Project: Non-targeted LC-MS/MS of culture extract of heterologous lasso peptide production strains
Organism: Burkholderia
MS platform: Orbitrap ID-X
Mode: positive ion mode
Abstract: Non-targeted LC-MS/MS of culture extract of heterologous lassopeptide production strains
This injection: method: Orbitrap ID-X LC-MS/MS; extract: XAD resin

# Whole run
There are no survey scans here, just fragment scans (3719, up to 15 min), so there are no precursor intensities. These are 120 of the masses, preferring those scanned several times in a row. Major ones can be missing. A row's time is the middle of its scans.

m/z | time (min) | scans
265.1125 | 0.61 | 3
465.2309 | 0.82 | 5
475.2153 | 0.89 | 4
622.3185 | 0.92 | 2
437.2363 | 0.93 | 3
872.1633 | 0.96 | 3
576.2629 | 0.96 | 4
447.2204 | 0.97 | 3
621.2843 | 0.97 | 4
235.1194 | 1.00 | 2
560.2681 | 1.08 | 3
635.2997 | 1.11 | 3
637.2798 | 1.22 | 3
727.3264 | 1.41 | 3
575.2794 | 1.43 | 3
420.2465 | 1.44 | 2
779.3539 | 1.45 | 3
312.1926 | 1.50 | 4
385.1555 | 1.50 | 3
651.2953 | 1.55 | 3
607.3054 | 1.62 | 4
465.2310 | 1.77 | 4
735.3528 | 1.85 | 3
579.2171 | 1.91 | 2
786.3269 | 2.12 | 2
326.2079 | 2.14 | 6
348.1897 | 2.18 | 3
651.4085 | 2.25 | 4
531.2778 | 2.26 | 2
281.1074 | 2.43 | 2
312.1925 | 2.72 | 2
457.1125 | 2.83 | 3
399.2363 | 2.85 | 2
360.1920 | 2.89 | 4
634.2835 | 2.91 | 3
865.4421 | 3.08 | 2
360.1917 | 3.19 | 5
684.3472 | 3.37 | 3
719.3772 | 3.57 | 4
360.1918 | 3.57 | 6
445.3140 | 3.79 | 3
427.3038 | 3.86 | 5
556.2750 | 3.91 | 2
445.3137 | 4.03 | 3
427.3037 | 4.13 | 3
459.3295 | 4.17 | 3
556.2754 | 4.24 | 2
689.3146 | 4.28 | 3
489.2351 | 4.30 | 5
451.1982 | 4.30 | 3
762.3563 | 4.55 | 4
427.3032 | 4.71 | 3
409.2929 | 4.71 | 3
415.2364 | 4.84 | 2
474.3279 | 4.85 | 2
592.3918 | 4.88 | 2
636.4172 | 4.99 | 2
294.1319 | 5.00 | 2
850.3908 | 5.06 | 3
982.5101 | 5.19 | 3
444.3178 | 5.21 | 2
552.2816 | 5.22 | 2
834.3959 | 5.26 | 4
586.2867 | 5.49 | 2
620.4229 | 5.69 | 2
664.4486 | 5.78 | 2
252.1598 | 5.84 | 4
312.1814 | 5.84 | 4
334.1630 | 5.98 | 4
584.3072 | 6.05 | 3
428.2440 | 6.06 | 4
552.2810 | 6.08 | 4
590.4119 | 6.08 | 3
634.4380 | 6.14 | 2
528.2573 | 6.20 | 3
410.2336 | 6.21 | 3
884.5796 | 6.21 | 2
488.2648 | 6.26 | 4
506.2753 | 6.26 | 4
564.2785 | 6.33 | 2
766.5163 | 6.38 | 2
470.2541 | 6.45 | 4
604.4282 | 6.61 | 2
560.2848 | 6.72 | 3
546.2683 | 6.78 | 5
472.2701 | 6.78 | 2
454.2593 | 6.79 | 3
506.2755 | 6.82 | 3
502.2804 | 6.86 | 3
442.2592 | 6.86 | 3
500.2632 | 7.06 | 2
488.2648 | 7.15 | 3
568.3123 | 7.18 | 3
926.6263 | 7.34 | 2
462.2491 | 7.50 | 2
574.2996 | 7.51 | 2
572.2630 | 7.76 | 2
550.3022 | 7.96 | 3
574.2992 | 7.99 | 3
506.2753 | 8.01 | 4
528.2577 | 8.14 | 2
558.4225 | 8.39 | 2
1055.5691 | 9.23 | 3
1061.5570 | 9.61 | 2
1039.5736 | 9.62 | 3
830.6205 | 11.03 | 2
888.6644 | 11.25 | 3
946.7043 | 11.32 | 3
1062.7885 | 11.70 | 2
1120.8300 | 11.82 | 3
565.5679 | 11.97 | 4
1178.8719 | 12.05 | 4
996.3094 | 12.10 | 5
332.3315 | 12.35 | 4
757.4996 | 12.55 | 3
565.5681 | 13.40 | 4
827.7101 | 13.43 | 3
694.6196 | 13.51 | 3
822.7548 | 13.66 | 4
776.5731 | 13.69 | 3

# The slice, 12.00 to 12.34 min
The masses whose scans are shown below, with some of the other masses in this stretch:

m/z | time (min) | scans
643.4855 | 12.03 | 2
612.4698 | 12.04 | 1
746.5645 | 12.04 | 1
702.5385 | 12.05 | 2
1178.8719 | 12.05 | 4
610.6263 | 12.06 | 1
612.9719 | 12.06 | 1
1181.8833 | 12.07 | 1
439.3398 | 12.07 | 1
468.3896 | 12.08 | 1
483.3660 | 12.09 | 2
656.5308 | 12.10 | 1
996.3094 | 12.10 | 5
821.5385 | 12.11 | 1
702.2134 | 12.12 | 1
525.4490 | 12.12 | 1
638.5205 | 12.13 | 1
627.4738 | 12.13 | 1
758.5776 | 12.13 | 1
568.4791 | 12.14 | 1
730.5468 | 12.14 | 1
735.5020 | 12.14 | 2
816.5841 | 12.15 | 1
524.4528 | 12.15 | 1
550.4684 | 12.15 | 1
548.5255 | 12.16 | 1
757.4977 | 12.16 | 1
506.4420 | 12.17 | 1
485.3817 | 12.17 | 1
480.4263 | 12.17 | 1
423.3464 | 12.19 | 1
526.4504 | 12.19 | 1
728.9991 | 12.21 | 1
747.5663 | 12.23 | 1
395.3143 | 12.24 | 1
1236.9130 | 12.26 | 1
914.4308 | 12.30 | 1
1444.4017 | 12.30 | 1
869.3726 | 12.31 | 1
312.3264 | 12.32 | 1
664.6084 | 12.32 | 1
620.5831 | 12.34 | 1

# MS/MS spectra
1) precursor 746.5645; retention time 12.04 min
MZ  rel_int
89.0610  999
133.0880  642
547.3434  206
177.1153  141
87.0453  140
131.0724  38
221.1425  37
Tentative composition C37H80NO13+.

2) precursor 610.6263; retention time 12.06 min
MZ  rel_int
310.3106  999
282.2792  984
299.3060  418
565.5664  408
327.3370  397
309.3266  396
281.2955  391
Neutral losses: C2H7N to 565.5664. Formula candidates: C38H80N3O2+, score 0.80. The first would be C38H79N3O2 as [M+H]+. If C38H80N3O2+: assigned product ions: 565.5664 C36H73N2O2+, 327.3370 C20H43N2O+, 310.3106 C20H40NO+, 309.3266 C20H41N2+, 299.3060 C18H39N2O+, 282.2792 C18H36NO+, 281.2955 C18H37N2+. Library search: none.

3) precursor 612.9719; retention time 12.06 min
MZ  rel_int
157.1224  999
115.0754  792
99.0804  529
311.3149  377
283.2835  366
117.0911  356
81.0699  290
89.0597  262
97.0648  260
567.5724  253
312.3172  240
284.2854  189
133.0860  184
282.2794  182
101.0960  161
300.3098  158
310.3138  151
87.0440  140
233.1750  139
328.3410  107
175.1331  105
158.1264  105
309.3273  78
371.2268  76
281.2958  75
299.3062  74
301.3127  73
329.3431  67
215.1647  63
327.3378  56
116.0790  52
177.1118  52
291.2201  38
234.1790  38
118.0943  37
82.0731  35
Fragments with one fitting formula: 157.1224 C9H17O2+, 117.0911 C6H13O2+, 115.0754 C6H11O2+, 101.0960 C6H13O+, 99.0804 C6H11O+, 97.0648 C6H9O+, 89.0597 C4H9O2+, 87.0440 C4H7O2+, 81.0699 C6H9+. No formula scored well. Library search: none.

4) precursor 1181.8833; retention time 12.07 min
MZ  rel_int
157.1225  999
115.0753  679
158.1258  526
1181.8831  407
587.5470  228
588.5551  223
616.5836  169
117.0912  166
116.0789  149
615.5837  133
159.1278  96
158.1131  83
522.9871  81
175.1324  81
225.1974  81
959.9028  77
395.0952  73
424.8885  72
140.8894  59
Fragments with one fitting formula: 157.1225 C9H17O2+, 117.0912 C6H13O2+, 115.0753 C6H11O2+. No formula scored well. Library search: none.

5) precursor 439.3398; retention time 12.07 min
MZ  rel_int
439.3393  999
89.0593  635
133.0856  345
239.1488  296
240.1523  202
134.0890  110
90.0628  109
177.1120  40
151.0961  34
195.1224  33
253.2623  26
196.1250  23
Tentative composition C24H48NaO5+.
Fragment ions: 439.3393 C24H48NaO5+ precursor | 195.1224 C8H19O5+ | 151.0961 C6H15O4+

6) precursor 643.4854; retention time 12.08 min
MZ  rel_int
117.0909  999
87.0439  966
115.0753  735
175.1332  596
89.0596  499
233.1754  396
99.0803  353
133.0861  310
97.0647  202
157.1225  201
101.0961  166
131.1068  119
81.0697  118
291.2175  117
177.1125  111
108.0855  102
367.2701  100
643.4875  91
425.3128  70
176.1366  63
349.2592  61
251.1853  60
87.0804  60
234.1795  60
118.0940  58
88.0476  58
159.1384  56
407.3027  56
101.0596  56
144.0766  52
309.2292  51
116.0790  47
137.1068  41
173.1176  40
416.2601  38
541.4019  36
Fragments with one fitting formula: 159.1384 C9H19O2+, 157.1225 C9H17O2+, 144.0766 C5H10N3O2+, 131.1068 C7H15O2+, 117.0909 C6H13O2+, 115.0753 C6H11O2+, 101.0961 C6H13O+, 101.0596 C5H9O2+, 99.0803 C6H11O+, 97.0647 C6H9O+, 89.0596 C4H9O2+, 87.0804 C5H11O+, 87.0439 C4H7O2+, 81.0697 C6H9+. No formula scored well. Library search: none.

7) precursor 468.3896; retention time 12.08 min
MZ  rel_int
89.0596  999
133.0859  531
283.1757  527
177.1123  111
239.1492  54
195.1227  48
Likely formula C24H50O7 ([M+NH4]+, ion C24H54NO7+). Likely class: Organooxygen compounds.
Structure candidates for C24H50O7 [M+NH4]+, most likely first: Hexaethylene glycol monododecyl ether, CCCCCCCCCCCCOCCOCCOCCOCCOCCOCCO (0.38) | CCCCCCCCCCC(C)OCCOCCOCCOCCOCCOCCO (in silico) (0.05) | something else (0.57)
Fragment ions: 283.1757 C12H27O7+ | 239.1492 C10H23O6+ | 195.1227 C8H19O5+

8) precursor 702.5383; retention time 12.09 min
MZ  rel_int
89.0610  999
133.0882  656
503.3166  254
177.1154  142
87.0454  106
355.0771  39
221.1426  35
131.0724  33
Tentative composition C35H76NO12+.

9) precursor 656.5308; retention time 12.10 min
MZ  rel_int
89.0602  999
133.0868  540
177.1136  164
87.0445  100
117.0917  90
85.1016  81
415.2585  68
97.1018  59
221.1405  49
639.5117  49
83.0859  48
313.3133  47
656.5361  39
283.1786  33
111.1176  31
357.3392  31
Likely formula C34H70O10 ([M+NH4]+, ion C34H74NO10+).
Structure candidates for C34H70O10 [M+NH4]+, most likely first: CCCCCCCCCCCCCCCCOCCOCCOCCOCCOCCOCCOCCOCCOCCO (0.24) | something else (0.76)
Fragment ions: 656.5361 C34H74NO10+ precursor | 117.0917 C6H13O2+ | 97.1018 C7H13+ | 87.0445 C4H7O2+ | 85.1016 C6H13+ | 83.0859 C6H11+

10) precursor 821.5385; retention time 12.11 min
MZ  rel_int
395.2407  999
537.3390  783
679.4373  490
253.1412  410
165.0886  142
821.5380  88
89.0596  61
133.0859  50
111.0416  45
Fragments with one fitting formula: 89.0596 C4H9O2+. No formula scored well. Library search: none.

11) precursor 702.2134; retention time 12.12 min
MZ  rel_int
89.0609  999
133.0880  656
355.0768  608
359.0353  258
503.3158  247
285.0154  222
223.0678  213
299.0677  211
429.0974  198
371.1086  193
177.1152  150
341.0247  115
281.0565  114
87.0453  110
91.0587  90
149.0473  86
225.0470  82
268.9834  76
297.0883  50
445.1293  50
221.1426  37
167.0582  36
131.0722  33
Reads as siloxane background ion. This scan alone may not settle the call.

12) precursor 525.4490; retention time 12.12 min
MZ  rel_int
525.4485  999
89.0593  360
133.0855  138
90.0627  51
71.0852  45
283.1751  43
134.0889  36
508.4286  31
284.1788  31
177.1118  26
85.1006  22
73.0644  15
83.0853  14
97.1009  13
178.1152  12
Fragments with one fitting formula: 89.0593 C4H9O2+, 85.1006 C6H13+, 71.0852 C5H11+. No formula scored well. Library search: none.

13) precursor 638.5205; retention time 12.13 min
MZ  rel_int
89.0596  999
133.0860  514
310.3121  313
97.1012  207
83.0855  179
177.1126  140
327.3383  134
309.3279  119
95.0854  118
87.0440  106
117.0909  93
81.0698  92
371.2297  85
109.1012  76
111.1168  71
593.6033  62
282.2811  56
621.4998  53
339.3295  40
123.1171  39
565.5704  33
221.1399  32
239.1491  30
Tentatively CCCCCCCCC=CCCCCCCCCOCCOCCOCCOCCOCCOCCOCCOCCO or a related isomer (C34H68O9, [M+NH4]+).
Fragment ions: 117.0909 C6H13O2+ | 111.1168 C8H15+ | 109.1012 C8H13+ | 97.1012 C7H13+ | 95.0854 C7H11+ | 87.0440 C4H7O2+ | 83.0855 C6H11+ | 81.0698 C6H9+

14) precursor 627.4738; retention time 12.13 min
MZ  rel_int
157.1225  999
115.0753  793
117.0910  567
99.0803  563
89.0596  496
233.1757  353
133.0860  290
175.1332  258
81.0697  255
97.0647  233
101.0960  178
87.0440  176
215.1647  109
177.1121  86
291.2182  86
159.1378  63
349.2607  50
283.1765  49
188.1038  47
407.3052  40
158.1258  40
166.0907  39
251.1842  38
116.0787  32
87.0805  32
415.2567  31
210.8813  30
Fragments with one fitting formula: 157.1225 C9H17O2+, 117.0910 C6H13O2+, 115.0753 C6H11O2+, 101.0960 C6H13O+, 99.0803 C6H11O+, 97.0647 C6H9O+, 89.0596 C4H9O2+, 87.0440 C4H7O2+, 81.0697 C6H9+. No formula scored well. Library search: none.

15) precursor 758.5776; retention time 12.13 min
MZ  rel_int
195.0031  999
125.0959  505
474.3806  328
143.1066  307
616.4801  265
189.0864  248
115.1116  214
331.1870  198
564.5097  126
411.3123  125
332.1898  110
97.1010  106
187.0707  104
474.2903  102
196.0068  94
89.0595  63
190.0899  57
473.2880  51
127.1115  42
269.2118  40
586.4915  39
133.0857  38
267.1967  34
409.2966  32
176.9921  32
Fragments with one fitting formula: 143.1066 C8H15O2+, 125.0959 C8H13O+, 115.1116 C7H15O+, 97.1010 C7H13+, 89.0595 C4H9O2+. No formula scored well. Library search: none.

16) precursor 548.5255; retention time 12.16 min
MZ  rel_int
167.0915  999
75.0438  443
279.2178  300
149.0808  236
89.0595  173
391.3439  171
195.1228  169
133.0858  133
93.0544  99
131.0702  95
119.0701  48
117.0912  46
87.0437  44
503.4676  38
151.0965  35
Fragments with one fitting formula: 131.0702 C6H11O3+, 93.0544 C3H9O3+, 89.0595 C4H9O2+, 75.0438 C3H7O2+. No formula scored well. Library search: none.

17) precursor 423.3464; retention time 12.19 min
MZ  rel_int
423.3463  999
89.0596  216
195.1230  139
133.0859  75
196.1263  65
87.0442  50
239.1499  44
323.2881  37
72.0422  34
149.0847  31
Tentative composition C24H48NaO4+. Another ion of the same compound would help confirm this.

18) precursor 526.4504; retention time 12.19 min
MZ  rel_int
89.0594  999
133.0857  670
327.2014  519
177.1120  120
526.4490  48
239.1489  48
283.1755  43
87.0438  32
Tentative composition C28H62NO7+. The selected precursor is its M+2 isotope peak.

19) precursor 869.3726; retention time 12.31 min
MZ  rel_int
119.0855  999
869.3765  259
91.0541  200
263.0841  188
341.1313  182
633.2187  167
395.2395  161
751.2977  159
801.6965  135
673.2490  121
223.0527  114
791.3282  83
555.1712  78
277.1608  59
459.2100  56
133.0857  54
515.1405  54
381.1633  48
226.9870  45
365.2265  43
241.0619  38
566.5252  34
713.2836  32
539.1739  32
Likely formula C53H58O7P2 ([M+H]+, ion C53H59O7P2+).
Structure candidates for C53H58O7P2 [M+H]+, most likely first: CC(C)(c1ccccc1)c1ccc(OP2OCC3(CO2)COP(=O)(Oc2ccc(C(C)(C)c4ccccc4)cc2C(C)(C)c2ccccc2)OC3)c(C(C)(C)c2ccccc2)c1 (in silico) (0.15) | something else (0.85)
Fragment ions: 869.3765 C53H59O7P2+ precursor | 791.3282 C47H53O7P2+ loss of C6H6 | 365.2265 C28H29+ | 263.0841 C14H16O3P+ | 226.9870 C5H9O6P2+ | 223.0527 C11H12O3P+ | 119.0855 C9H11+ | 91.0541 C7H7+

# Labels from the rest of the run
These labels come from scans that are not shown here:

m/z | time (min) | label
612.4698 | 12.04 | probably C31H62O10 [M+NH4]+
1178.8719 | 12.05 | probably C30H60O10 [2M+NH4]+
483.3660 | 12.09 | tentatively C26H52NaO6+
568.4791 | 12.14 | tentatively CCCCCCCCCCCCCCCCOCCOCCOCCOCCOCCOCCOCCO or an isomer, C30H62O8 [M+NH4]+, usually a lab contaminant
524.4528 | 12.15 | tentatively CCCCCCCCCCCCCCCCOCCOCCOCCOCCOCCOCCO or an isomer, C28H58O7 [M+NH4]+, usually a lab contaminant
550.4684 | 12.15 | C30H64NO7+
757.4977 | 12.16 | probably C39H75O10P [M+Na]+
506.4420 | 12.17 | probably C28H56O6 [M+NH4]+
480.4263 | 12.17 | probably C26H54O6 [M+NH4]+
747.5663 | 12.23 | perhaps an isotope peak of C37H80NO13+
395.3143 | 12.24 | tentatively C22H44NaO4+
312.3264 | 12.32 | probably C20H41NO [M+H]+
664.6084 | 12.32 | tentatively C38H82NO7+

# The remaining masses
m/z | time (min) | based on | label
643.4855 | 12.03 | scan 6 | unknown
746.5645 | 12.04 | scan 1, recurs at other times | tentatively C37H80NO13+ (perhaps background, or a peak's tail)
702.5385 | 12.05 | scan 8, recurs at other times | tentatively C35H76NO12+ (perhaps background, or a peak's tail)
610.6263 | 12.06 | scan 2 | unknown
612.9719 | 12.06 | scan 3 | unknown
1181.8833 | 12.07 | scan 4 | unknown
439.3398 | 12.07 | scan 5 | tentatively C24H48NaO5+
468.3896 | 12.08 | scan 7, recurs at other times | probably C24H50O7 [M+NH4]+ (perhaps background, or a peak's tail)
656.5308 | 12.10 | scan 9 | probably C34H70O10 [M+NH4]+
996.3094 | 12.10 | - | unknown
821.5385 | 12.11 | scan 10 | unknown
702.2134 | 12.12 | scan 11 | probably a siloxane background ion
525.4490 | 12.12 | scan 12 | unknown
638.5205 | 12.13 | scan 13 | tentatively CCCCCCCCC=CCCCCCCCCOCCOCCOCCOCCOCCOCCOCCOCCO or an isomer, C34H68O9 [M+NH4]+, usually a lab contaminant
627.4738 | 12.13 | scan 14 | unknown
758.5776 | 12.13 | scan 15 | unknown
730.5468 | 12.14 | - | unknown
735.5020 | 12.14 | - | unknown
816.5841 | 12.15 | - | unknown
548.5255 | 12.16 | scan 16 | unknown
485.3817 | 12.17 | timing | probably [M+Na]+ of the molecule that gives 480.4263 (C26H54O6)
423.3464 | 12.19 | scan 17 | tentatively C24H48NaO4+
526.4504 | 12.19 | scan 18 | perhaps an isotope peak of C28H62NO7+
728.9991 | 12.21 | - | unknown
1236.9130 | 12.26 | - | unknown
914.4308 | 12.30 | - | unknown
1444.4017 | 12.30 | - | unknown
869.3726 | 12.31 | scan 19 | probably C53H58O7P2 [M+H]+
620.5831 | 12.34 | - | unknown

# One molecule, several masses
- At 12.17 min, 2 masses probably come from one molecule, C26H54O6: 480.4263 [M+NH4]+ and 485.3817 [M+Na]+.